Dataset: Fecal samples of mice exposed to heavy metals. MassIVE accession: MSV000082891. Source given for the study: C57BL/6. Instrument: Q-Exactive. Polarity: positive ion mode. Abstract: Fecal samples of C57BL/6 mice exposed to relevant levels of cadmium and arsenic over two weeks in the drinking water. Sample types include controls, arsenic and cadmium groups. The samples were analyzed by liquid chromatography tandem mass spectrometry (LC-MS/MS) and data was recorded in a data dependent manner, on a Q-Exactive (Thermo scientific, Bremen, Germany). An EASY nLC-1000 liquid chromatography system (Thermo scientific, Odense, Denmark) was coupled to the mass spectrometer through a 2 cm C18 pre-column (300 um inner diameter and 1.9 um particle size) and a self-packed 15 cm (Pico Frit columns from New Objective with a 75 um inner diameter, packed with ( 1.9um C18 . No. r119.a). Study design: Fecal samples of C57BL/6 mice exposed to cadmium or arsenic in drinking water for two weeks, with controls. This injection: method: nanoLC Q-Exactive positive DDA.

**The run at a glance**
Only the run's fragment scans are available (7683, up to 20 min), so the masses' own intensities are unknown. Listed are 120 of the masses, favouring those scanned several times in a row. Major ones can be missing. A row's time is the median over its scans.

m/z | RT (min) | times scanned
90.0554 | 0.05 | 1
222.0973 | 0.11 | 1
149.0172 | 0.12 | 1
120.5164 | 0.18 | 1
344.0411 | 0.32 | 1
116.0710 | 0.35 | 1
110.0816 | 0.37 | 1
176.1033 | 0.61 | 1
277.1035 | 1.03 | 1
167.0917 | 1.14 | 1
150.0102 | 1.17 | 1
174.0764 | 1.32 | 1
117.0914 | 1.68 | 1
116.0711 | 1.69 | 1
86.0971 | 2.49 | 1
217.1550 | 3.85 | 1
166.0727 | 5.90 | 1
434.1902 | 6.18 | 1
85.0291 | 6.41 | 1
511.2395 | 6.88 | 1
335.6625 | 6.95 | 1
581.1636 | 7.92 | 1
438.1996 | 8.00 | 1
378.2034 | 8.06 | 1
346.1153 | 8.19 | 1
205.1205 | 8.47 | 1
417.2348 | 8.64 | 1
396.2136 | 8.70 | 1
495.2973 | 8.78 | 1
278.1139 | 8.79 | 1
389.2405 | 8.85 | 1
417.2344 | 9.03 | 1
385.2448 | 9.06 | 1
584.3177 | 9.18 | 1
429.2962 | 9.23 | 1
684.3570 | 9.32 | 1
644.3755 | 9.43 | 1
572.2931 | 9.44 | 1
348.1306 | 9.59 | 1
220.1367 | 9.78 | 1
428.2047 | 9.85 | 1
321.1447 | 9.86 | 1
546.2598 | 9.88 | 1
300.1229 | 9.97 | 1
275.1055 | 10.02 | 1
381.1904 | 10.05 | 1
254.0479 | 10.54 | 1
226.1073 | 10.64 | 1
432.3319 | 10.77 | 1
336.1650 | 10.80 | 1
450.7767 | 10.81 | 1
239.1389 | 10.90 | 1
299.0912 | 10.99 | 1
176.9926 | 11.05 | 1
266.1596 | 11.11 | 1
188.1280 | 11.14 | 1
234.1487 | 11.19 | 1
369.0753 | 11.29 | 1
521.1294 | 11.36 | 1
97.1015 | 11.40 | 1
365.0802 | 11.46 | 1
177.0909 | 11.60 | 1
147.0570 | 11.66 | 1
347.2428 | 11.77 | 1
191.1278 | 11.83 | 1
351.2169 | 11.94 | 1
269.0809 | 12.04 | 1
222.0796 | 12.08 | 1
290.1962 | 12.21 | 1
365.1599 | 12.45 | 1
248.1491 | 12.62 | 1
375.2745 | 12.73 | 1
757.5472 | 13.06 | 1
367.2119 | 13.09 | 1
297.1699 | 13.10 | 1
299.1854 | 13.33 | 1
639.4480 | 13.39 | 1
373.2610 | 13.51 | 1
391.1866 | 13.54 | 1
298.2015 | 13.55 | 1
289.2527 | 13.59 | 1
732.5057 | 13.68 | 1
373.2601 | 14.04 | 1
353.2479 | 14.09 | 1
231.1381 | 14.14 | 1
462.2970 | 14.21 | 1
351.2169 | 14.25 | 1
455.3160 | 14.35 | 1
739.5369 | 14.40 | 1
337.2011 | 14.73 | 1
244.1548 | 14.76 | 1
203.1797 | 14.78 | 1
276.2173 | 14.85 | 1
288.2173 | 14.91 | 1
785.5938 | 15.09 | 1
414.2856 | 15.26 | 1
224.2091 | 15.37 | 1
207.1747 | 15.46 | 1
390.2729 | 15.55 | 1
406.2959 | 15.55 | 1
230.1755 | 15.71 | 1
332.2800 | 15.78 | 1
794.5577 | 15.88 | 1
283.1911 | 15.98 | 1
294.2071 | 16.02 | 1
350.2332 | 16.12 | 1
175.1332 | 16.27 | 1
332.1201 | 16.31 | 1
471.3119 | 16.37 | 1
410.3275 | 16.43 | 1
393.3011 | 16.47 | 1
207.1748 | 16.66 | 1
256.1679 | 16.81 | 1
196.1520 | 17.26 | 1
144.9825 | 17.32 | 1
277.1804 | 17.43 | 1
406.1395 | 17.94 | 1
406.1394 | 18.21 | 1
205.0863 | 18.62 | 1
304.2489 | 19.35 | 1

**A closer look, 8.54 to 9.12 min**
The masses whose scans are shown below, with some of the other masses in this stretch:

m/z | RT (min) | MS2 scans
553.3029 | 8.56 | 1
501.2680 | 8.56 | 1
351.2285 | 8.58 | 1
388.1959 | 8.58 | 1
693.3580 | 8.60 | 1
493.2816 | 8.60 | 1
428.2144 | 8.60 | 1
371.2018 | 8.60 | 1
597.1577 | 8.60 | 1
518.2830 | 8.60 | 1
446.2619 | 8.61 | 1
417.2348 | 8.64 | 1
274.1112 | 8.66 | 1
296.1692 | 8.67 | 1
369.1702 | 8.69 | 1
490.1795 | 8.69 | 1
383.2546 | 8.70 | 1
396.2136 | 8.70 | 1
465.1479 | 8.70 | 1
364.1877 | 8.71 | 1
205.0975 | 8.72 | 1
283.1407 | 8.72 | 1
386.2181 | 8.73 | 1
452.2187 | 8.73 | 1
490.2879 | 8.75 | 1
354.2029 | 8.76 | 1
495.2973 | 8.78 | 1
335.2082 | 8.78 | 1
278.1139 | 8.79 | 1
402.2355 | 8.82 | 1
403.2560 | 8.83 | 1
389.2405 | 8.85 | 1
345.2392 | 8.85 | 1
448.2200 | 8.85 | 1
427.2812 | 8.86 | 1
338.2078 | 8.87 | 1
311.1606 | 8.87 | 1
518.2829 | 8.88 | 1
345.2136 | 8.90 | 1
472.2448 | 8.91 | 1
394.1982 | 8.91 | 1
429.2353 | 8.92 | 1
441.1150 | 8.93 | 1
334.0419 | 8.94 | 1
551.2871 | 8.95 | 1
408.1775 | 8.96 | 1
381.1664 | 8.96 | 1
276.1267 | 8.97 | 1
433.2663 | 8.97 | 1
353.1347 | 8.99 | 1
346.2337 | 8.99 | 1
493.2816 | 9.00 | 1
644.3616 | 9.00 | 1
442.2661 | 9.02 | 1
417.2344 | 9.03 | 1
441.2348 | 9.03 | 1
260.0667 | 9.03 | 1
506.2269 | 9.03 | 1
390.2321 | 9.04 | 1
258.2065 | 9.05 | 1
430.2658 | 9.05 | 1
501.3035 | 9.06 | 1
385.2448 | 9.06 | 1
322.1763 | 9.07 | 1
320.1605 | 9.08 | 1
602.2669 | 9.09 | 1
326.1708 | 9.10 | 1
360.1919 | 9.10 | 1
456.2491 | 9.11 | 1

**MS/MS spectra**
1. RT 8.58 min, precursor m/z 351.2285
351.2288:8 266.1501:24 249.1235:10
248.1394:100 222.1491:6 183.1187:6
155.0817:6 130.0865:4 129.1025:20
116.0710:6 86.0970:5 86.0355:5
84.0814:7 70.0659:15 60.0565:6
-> Ion formula probably C19H31N2O4+. This scan alone may not settle the call.

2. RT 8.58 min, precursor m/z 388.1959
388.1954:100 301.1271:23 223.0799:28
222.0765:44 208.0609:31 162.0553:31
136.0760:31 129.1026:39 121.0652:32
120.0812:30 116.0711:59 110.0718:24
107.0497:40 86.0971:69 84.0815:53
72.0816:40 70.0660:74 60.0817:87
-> Small ions: 120.0812 C8H10N+, 116.0711 C5H10NO2+, 107.0497 C7H7O+, 86.0971 C5H12N+, 84.0815 C5H10N+, 72.0816 C4H10N+, 70.0660 C4H8N+, 60.0817 C3H10N+. No confident formula. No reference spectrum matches.

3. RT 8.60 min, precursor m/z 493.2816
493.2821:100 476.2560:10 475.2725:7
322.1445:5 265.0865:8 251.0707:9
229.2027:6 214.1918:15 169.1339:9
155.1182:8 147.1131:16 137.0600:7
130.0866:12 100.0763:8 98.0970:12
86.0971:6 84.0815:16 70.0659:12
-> Tentatively O=C1C2c3cc(ccc3OC2c2ccc(O)cc2)C2CC(O)=NCCCN1CCCCNCCCN2 or a related isomer (C28H36N4O4, [M+H]+).
Peaks:
70.0659 = C4H8N+
84.0815 = C5H10N+
86.0971 = C5H12N+
98.0970 = C6H12N+
100.0763 = C5H10NO+
130.0866 = C6H12NO2+
137.0600 = C8H9O2+
147.1131 = C6H15N2O2+
155.1182 = C8H15N2O+
169.1339 = C9H17N2O+
214.1918 = C11H24N3O+
229.2027 = C11H25N4O+
251.0707 = C16H11O3+
265.0865 = C17H13O3+
322.1445 = C20H20NO3+
475.2725 = C28H35N4O3+ (loss of H2O)
476.2560 = C28H34N3O4+ (loss of NH3)
493.2821 = precursor
Chance of each structure for C28H36N4O4 [M+H]+:
33% O=C1C2c3cc(ccc3OC2c2ccc(O)cc2)C2CC(O)=NCCCN1CCCCNCCCN2
13% O=C1CC2NCCCNCCCCN(CCCN1)C(=O)C=Cc1ccc(O)c(c1)Oc1ccc2cc1
5% O=C1CC2NCCCNCCCCN(CCCN1)C(=O)C1c3c(cccc32)OC1c1ccc(O)cc1
49% not listed

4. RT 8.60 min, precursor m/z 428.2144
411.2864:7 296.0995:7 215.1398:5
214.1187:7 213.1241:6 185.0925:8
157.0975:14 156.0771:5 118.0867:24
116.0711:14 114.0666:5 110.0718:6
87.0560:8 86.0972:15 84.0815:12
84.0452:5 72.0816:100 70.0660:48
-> Small ions: 118.0867 C5H12NO2+, 116.0711 C5H10NO2+, 114.0666 C4H8N3O+, 87.0560 C3H7N2O+, 86.0972 C5H12N+, 84.0815 C5H10N+, 84.0452 C4H6NO+, 72.0816 C4H10N+, 70.0660 C4H8N+. Candidate ion formulas, none certain: C18H30N5O7+, score 0.09. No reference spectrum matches.

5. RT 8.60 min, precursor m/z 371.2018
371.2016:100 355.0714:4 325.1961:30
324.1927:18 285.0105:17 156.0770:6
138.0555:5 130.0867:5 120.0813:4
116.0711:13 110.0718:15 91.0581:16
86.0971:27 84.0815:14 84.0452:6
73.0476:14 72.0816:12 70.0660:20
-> Neutral losses: CH2O2 to 325.1961. Small ions: 156.0770 C6H10N3O2+, 120.0813 C8H10N+, 116.0711 C5H10NO2+, 86.0971 C5H12N+, 84.0815 C5H10N+, 84.0452 C4H6NO+, 72.0816 C4H10N+, 70.0660 C4H8N+. Candidate ion formulas, none certain: C18H31N2O4S+, score 0.15. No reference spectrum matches.

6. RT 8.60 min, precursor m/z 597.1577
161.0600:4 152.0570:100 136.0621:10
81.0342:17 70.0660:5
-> Tentatively Nc1ncnc2c1ncn2C1OC(COP(=O)(O)OC2C(CO)OC(n3cnc4c(N)ncnc43)C2O)C(O)C1O or a related isomer (C20H25N10O10P, [M+H]+). This scan alone may not settle the call.
Peaks:
70.0660 = C4H8N+
81.0342 = C5H5O+
136.0621 = C5H6N5+
Chance of each structure for C20H25N10O10P [M+H]+:
26% Nc1ncnc2c1ncn2C1OC(COP(=O)(O)OC2C(CO)OC(n3cnc4c(N)ncnc43)C2O)C(O)C1O
8% Nc1ncnc2c1ncn2C1OC(COP(=O)(O)OC2C(O)C(CO)OC2n2cnc3c(N)ncnc32)C(O)C1O
3% Nc1ncnc2c1ncn2C1OC(COP(=O)(O)OCC2OC(n3cnc4c(N)ncnc43)C(O)C2O)C(O)C1O
3% COC1OC(n2cnc3c(N)ncnc32)C(O)C1OP(=O)(O)OCC1OC(n2cnc3c(N)ncnc32)C(O)C1O
60% not listed

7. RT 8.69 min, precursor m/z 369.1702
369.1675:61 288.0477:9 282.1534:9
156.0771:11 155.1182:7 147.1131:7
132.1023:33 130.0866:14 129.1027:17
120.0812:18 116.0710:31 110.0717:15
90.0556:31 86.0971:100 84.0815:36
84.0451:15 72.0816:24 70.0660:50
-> Small ions: 156.0771 C6H10N3O2+, 147.1131 C6H15N2O2+, 120.0812 C8H10N+, 116.0710 C5H10NO2+, 110.0717 C5H8N3+, 90.0556 C3H8NO2+, 86.0971 C5H12N+, 84.0815 C5H10N+, 84.0451 C4H6NO+, 72.0816 C4H10N+, 70.0660 C4H8N+. No confident formula. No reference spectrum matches.

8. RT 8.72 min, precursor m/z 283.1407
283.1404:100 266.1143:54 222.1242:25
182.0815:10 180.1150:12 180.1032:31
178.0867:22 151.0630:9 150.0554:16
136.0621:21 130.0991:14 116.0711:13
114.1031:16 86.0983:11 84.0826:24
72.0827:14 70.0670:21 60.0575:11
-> Ion formula probably C12H19N4O4+. Class: Carboxylic acids and derivatives.
Peaks:
114.1031 = C5H12N3+
116.0711 = C5H10NO2+
150.0554 = C8H8NO2+
151.0630 = C6H7N4O+
178.0867 = C10H12NO2+
180.1032 = C10H14NO2+
182.0815 = C9H12NO3+
222.1242 = C11H16N3O2+ (loss of CH3NO2)
266.1143 = C12H16N3O4+ (loss of NH3)
283.1404 = precursor

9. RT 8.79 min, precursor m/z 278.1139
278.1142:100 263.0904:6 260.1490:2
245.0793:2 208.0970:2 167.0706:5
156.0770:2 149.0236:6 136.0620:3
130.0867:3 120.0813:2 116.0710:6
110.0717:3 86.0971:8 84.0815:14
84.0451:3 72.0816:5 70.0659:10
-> C13H16N3O4+; most likely C13H15N3O4 as [M+H]+. No structure assigned.
Peaks:
70.0659 = C4H8N+
72.0816 = C4H10N+
84.0451 = C4H6NO+
84.0815 = C5H10N+
86.0971 = C5H12N+
110.0717 = C5H8N3+
116.0710 = C5H10NO2+
120.0813 = C8H10N+
130.0867 = C6H12NO2+
136.0620 = C4H10NO4+
149.0236 = C8H5O3+
156.0770 = C6H10N3O2+
167.0706 = C9H11O3+
208.0970 = C11H14NO3+ (loss of C2H2N2O)
245.0793 = C12H11N3O3+•
263.0904 = C12H13N3O4+•
278.1142 = precursor

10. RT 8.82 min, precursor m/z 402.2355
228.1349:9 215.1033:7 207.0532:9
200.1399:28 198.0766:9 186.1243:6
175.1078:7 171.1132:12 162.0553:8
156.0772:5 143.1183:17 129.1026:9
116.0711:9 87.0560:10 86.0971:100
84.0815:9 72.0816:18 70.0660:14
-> C17H32N5O6+; most likely C17H31N5O6 as [M+H]+. No structure assigned. Class: Polypeptides.
Peaks:
70.0660 = C4H8N+
72.0816 = C4H10N+
84.0815 = C5H10N+
86.0971 = C5H12N+
87.0560 = C3H7N2O+
116.0711 = C5H10NO2+
129.1026 = C6H13N2O+
143.1183 = C7H15N2O+
156.0772 = C6H10N3O2+
162.0553 = C9H8NO2+
171.1132 = C8H15N2O2+
175.1078 = C7H15N2O3+
186.1243 = C8H16N3O2+
198.0766 = C9H12NO4+
200.1399 = C9H18N3O2+
215.1033 = C9H15N2O4+
228.1349 = C10H18N3O3+

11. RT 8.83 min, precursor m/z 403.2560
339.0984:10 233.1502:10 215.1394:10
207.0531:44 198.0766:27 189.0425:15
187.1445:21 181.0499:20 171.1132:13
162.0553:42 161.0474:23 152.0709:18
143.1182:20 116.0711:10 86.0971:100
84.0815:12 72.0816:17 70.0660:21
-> C18H35N4O6+; most likely C18H34N4O6 as [M+H]+. No structure assigned.
Peaks:
70.0660 = C4H8N+
72.0816 = C4H10N+
84.0815 = C5H10N+
86.0971 = C5H12N+
116.0711 = C5H10NO2+
143.1182 = C7H15N2O+
152.0709 = C8H10NO2+
162.0553 = C9H8NO2+
171.1132 = C8H15N2O2+
181.0499 = C9H9O4+
187.1445 = C9H19N2O2+
198.0766 = C9H12NO4+
207.0531 = C8H7N4O3+
215.1394 = C10H19N2O3+
233.1502 = C10H21N2O4+

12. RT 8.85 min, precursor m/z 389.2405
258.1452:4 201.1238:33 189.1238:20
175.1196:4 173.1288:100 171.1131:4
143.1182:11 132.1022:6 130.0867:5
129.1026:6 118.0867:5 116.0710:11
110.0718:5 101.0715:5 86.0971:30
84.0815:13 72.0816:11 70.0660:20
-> C17H33N4O6+; most likely C17H32N4O6 as [M+H]+. No structure assigned.
Peaks:
70.0660 = C4H8N+
72.0816 = C4H10N+
84.0815 = C5H10N+
86.0971 = C5H12N+
101.0715 = C4H9N2O+
110.0718 = C5H8N3+
116.0710 = C5H10NO2+
118.0867 = C5H12NO2+
129.1026 = C6H13N2O+
130.0867 = C6H12NO2+
132.1022 = C6H14NO2+
143.1182 = C7H15N2O+
171.1131 = C8H15N2O2+
173.1288 = C8H17N2O2+
175.1196 = C6H15N4O2+
189.1238 = C8H17N2O3+
201.1238 = C9H17N2O3+
258.1452 = C11H20N3O4+

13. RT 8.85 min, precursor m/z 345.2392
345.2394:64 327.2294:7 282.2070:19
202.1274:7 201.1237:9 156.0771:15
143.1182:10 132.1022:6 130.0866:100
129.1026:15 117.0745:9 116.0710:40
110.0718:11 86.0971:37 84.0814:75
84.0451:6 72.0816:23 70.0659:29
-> C17H33N2O5+; most likely C17H32N2O5 as [M+H]+. No structure assigned.
Peaks:
70.0659 = C4H8N+
72.0816 = C4H10N+
84.0451 = C4H6NO+
84.0814 = C5H10N+
86.0971 = C5H12N+
116.0710 = C5H10NO2+
129.1026 = C6H13N2O+
130.0866 = C6H12NO2+
132.1022 = C6H14NO2+
143.1182 = C7H15N2O+
201.1237 = C9H17N2O3+
282.2070 = C16H28NO3+ (loss of CH5NO2)
327.2294 = C17H31N2O4+ (loss of H2O)
345.2394 = precursor
Chance of each structure for C17H32N2O5 [M+H]+:
7% NCCCCC(NC(=O)CCCCCCCCCC(=O)O)C(=O)O (in silico)
3% NC(CCCCNC(=O)CCCCCCCCCC(=O)O)C(=O)O (in silico)
90% not listed

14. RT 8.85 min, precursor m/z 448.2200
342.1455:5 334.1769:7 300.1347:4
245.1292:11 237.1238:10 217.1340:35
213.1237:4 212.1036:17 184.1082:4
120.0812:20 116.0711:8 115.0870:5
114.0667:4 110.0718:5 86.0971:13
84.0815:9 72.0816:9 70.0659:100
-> C21H30N5O6+; most likely C21H29N5O6 as [M+H]+. No structure assigned. Class: Polypeptides.
Peaks:
70.0659 = C4H8N+
72.0816 = C4H10N+
84.0815 = C5H10N+
86.0971 = C5H12N+
110.0718 = C5H8N3+
115.0870 = C5H11N2O+
116.0711 = C5H10NO2+
120.0812 = C8H10N+
212.1036 = C9H14N3O3+
213.1237 = C10H17N2O3+
217.1340 = C13H17N2O+
237.1238 = C12H17N2O3+
245.1292 = C14H17N2O2+
334.1769 = C17H24N3O4+
342.1455 = C18H20N3O4+
Chance of each structure for C21H29N5O6 [M+H]+:
14% CC(NC(=O)C(Cc1ccccc1)NC(=O)C1CCCN1C(=O)C(N)CC(N)=O)C(=O)O (in silico)
86% not listed

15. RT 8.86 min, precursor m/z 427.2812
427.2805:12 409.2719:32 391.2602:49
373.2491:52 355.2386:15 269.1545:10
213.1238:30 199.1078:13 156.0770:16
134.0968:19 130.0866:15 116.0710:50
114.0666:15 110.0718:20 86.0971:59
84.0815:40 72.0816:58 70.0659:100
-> C22H39N2O6+; most likely C22H38N2O6 as [M+H]+. No structure assigned. Class: Carboxylic acids and derivatives.
Peaks:
70.0659 = C4H8N+
72.0816 = C4H10N+
84.0815 = C5H10N+
86.0971 = C5H12N+
116.0710 = C5H10NO2+
130.0866 = C6H12NO2+
134.0968 = C9H12N+
199.1078 = C9H15N2O3+
213.1238 = C10H17N2O3+
355.2386 = C22H31N2O2+
373.2491 = C22H33N2O3+ (loss of 3 H2O)
391.2602 = C22H35N2O4+ (loss of 2 H2O)
409.2719 = C22H37N2O5+ (loss of H2O)
427.2805 = precursor

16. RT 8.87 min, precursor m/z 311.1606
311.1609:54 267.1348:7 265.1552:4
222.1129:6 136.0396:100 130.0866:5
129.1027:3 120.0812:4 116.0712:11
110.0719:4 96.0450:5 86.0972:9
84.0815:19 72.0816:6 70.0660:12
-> Ion formula probably C15H23N2O5+. Another ion of the same compound would help confirm this.
Peaks:
70.0660 = C4H8N+
72.0816 = C4H10N+
84.0815 = C5H10N+
86.0972 = C5H12N+
96.0450 = C5H6NO+
116.0712 = C5H10NO2+
130.0866 = C6H12NO2+
136.0396 = C7H6NO2+
222.1129 = C12H16NO3+ (loss of C3H7NO2)
265.1552 = C14H21N2O3+ (loss of CH2O2)
267.1348 = C13H19N2O4+ (loss of C2H4O)
311.1609 = precursor

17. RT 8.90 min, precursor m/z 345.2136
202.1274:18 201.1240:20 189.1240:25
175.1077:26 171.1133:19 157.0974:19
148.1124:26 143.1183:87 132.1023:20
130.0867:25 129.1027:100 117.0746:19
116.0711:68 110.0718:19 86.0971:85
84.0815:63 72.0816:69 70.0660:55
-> C15H29N4O5+; most likely C15H28N4O5 as [M+H]+. No structure assigned.
Peaks:
70.0660 = C4H8N+
72.0816 = C4H10N+
84.0815 = C5H10N+
86.0971 = C5H12N+
110.0718 = C5H8N3+
116.0711 = C5H10NO2+
129.1027 = C6H13N2O+
130.0867 = C6H12NO2+
132.1023 = C6H14NO2+
143.1183 = C7H15N2O+
148.1124 = C10H14N+
157.0974 = C7H13N2O2+
171.1133 = C8H15N2O2+
175.1077 = C7H15N2O3+
189.1240 = C8H17N2O3+
201.1240 = C9H17N2O3+

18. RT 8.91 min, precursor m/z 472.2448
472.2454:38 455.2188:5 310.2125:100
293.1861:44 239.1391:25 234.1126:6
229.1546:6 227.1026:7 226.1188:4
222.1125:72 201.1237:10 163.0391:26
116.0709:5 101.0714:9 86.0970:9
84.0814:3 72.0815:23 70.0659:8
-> C25H34N3O6+; most likely C25H33N3O6 as [M+H]+. No structure assigned.
Peaks:
70.0659 = C4H8N+
72.0815 = C4H10N+
86.0970 = C5H12N+
101.0714 = C4H9N2O+
116.0709 = C5H10NO2+
163.0391 = C9H7O3+
201.1237 = C9H17N2O3+
222.1125 = C12H16NO3+
226.1188 = C10H16N3O3+
227.1026 = C10H15N2O4+
229.1546 = C11H21N2O3+
234.1126 = C13H16NO3+
239.1391 = C12H19N2O3+
293.1861 = C16H25N2O3+
310.2125 = C16H28N3O3+
455.2188 = C25H31N2O6+ (loss of NH3)
472.2454 = precursor
Chance of each structure for C25H33N3O6 [M+H]+:
19% O=C(C=Cc1ccc(O)c(O)c1)NCCCCNCCCNC(=O)CCc1ccc(O)c(O)c1
5% NCCCCN(CCCNC(=O)CCc1ccc(O)c(O)c1)C(=O)C=Cc1ccc(O)c(O)c1 (in silico)
76% not listed

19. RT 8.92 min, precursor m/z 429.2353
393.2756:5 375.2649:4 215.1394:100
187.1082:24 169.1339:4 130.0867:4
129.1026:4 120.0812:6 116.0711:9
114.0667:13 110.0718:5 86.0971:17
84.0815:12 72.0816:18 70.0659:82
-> C19H33N4O7+; most likely C19H32N4O7 as [M+H]+. No structure assigned. Class: Polypeptides.
Peaks:
70.0659 = C4H8N+
72.0816 = C4H10N+
84.0815 = C5H10N+
86.0971 = C5H12N+
110.0718 = C5H8N3+
114.0667 = C4H8N3O+
116.0711 = C5H10NO2+
120.0812 = C8H10N+
129.1026 = C6H13N2O+
169.1339 = C9H17N2O+
187.1082 = C8H15N2O3+
215.1394 = C10H19N2O3+
Chance of each structure for C19H32N4O7 [M+H]+:
22% CC(C)C(N)C(=O)NC(CC(=O)O)C(=O)N1CCCC1C(=O)NC(C(=O)O)C(C)C (in silico)
78% not listed

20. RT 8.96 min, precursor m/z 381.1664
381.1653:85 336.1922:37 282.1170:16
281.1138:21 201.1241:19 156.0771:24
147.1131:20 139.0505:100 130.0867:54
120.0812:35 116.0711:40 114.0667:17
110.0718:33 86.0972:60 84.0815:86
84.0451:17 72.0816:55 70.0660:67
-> Small ions: 156.0771 C6H10N3O2+, 147.1131 C6H15N2O2+, 139.0505 C6H7N2O2+, 120.0812 C8H10N+, 116.0711 C5H10NO2+, 114.0667 C4H8N3O+, 86.0972 C5H12N+, 84.0815 C5H10N+, 84.0451 C4H6NO+, 72.0816 C4H10N+, 70.0660 C4H8N+. No confident formula. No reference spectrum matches.

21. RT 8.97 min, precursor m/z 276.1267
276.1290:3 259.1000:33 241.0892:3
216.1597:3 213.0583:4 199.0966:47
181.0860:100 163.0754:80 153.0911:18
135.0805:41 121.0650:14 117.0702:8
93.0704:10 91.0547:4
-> Ion formula C12H22NO4S+; adduct and structure open.
Peaks:
93.0704 = C7H9+
117.0702 = C9H9+
121.0650 = C8H9O+
135.0805 = C9H11O+
153.0911 = C9H13O2+
163.0754 = C10H11O2+
181.0860 = C10H13O3+
199.0966 = C10H15O4+ (loss of C2H7NS)
259.1000 = C12H19O4S+ (loss of NH3)
276.1290 = precursor

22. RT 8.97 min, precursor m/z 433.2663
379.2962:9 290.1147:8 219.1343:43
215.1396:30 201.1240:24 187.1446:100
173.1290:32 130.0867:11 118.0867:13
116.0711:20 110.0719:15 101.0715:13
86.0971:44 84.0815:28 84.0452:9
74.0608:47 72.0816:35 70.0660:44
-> C19H37N4O7+; most likely C19H36N4O7 as [M+H]+. No structure assigned.
Peaks:
70.0660 = C4H8N+
72.0816 = C4H10N+
74.0608 = C3H8NO+
84.0452 = C4H6NO+
84.0815 = C5H10N+
86.0971 = C5H12N+
101.0715 = C4H9N2O+
110.0719 = C5H8N3+
116.0711 = C5H10NO2+
118.0867 = C5H12NO2+
130.0867 = C6H12NO2+
173.1290 = C8H17N2O2+
187.1446 = C9H19N2O2+
201.1240 = C9H17N2O3+
215.1396 = C10H19N2O3+
219.1343 = C9H19N2O4+

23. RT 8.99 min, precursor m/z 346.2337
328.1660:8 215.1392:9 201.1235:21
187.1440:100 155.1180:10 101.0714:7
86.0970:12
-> C16H32N3O5+; most likely C16H31N3O5 as [M+H]+. No structure assigned.
Peaks:
86.0970 = C5H12N+
101.0714 = C4H9N2O+
155.1180 = C8H15N2O+
187.1440 = C9H19N2O2+
201.1235 = C9H17N2O3+
215.1392 = C10H19N2O3+

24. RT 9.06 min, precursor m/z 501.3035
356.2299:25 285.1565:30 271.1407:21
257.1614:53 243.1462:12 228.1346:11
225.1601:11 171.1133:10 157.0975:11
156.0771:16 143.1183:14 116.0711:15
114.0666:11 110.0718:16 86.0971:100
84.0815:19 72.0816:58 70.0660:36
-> C22H41N6O7+; most likely C22H40N6O7 as [M+H]+. No structure assigned.
Peaks:
70.0660 = C4H8N+
72.0816 = C4H10N+
84.0815 = C5H10N+
86.0971 = C5H12N+
110.0718 = C5H8N3+
114.0666 = C4H8N3O+
116.0711 = C5H10NO2+
143.1183 = C7H15N2O+
156.0771 = C6H10N3O2+
157.0975 = C7H13N2O2+
171.1133 = C8H15N2O2+
225.1601 = C12H21N2O2+
228.1346 = C10H18N3O3+
243.1462 = C10H19N4O3+
257.1614 = C11H21N4O3+
271.1407 = C11H19N4O4+
285.1565 = C12H21N4O4+
356.2299 = C16H30N5O4+

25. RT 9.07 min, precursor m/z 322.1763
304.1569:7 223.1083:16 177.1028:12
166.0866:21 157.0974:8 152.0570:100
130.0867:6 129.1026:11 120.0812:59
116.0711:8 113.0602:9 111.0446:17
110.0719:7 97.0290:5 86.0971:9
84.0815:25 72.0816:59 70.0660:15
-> Ion formula C16H24N3O4+; adduct and structure open.
Peaks:
70.0660 = C4H8N+
72.0816 = C4H10N+
84.0815 = C5H10N+
86.0971 = C5H12N+
97.0290 = C5H5O2+
110.0719 = C5H8N3+
111.0446 = C6H7O2+
113.0602 = C6H9O2+
116.0711 = C5H10NO2+
120.0812 = C8H10N+
129.1026 = C6H13N2O+
130.0867 = C6H12NO2+
157.0974 = C7H13N2O2+
166.0866 = C9H12NO2+
177.1028 = C10H13N2O+
223.1083 = C11H15N2O3+ (loss of C5H9NO)

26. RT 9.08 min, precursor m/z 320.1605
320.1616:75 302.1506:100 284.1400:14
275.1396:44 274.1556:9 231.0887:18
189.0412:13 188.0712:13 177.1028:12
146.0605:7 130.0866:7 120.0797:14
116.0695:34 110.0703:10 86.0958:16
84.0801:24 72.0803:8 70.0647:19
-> C16H22N3O4+; most likely C16H21N3O4 as [M+H]+. No structure assigned.
Peaks:
70.0647 = C4H8N+
72.0803 = C4H10N+
130.0866 = C6H12NO2+
146.0605 = C9H8NO+
177.1028 = C10H13N2O+
188.0712 = C11H10NO2+
274.1556 = C15H20N3O2+ (loss of CH2O2)
275.1396 = C15H19N2O3+ (loss of CH3NO)
284.1400 = C16H18N3O2+ (loss of 2 H2O)
302.1506 = C16H20N3O3+ (loss of H2O)
320.1616 = precursor
Chance of each structure for C16H21N3O4 [M+H]+:
35% Gly-Phe-Pro, NCC(=O)NC(Cc1ccccc1)C(=O)N1CCCC1C(=O)O
8% Phe-Gly-Pro, NC(Cc1ccccc1)C(=O)NCC(=O)N1CCCC1C(=O)O
57% not listed

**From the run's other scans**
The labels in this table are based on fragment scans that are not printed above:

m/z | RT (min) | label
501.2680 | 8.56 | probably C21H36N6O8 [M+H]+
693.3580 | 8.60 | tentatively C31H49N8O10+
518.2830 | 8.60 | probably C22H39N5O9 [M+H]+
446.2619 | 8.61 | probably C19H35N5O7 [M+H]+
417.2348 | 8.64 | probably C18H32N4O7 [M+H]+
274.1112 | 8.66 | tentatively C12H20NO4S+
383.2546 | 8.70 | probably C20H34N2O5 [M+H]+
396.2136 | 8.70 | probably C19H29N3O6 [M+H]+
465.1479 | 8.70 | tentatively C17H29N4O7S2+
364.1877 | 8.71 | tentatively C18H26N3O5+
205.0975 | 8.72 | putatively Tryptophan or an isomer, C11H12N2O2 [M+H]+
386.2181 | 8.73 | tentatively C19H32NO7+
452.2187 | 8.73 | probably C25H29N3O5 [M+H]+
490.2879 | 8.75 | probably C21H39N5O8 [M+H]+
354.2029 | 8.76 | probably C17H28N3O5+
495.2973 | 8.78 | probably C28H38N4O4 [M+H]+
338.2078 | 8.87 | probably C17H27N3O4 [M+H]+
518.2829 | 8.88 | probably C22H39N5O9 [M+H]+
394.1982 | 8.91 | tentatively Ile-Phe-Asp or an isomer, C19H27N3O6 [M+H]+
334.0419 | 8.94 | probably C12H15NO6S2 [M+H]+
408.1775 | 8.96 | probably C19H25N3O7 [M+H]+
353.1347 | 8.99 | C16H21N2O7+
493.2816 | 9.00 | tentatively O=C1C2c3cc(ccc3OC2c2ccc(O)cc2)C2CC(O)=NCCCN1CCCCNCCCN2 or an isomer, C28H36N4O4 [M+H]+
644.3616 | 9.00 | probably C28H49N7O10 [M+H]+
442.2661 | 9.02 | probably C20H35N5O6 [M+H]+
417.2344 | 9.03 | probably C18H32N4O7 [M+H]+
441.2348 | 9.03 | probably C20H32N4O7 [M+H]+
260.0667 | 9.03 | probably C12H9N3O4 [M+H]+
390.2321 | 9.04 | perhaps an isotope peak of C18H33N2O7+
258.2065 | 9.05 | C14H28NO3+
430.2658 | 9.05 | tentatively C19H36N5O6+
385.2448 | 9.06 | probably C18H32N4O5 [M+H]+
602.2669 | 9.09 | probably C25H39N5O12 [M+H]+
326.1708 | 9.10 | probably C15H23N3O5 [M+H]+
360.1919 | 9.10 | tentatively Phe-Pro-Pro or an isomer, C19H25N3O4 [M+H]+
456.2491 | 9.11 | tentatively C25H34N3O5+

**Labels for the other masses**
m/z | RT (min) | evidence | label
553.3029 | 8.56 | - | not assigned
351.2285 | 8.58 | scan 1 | tentatively C19H31N2O4+
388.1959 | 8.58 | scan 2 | not assigned
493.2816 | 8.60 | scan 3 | tentatively O=C1C2c3cc(ccc3OC2c2ccc(O)cc2)C2CC(O)=NCCCN1CCCCNCCCN2 or an isomer, C28H36N4O4 [M+H]+
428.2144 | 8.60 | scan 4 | not assigned
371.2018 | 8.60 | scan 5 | not assigned
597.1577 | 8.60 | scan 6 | tentatively Nc1ncnc2c1ncn2C1OC(COP(=O)(O)OC2C(CO)OC(n3cnc4c(N)ncnc43)C2O)C(O)C1O or an isomer, C20H25N10O10P [M+H]+
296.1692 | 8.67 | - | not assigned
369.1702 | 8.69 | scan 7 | not assigned
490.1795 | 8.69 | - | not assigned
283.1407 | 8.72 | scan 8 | tentatively C12H19N4O4+
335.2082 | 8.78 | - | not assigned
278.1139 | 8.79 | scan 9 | probably C13H15N3O4 [M+H]+
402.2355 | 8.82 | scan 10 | probably C17H31N5O6 [M+H]+
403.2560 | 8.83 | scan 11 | probably C18H34N4O6 [M+H]+
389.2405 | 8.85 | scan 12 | probably C17H32N4O6 [M+H]+
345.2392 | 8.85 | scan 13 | probably C17H32N2O5 [M+H]+
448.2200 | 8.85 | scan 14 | probably C21H29N5O6 [M+H]+
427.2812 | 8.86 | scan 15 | probably C22H38N2O6 [M+H]+
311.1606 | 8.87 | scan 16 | tentatively C15H23N2O5+
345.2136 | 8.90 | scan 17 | probably C15H28N4O5 [M+H]+
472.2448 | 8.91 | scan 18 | probably C25H33N3O6 [M+H]+
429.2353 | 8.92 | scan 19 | probably C19H32N4O7 [M+H]+
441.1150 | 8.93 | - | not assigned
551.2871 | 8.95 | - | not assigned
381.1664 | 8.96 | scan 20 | not assigned
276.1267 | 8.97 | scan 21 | C12H22NO4S+
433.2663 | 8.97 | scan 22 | probably C19H36N4O7 [M+H]+
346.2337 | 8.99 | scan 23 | probably C16H31N3O5 [M+H]+
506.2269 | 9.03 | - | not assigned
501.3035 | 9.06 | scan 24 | probably C22H40N6O7 [M+H]+
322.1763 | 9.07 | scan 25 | C16H24N3O4+
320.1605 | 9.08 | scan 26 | probably C16H21N3O4 [M+H]+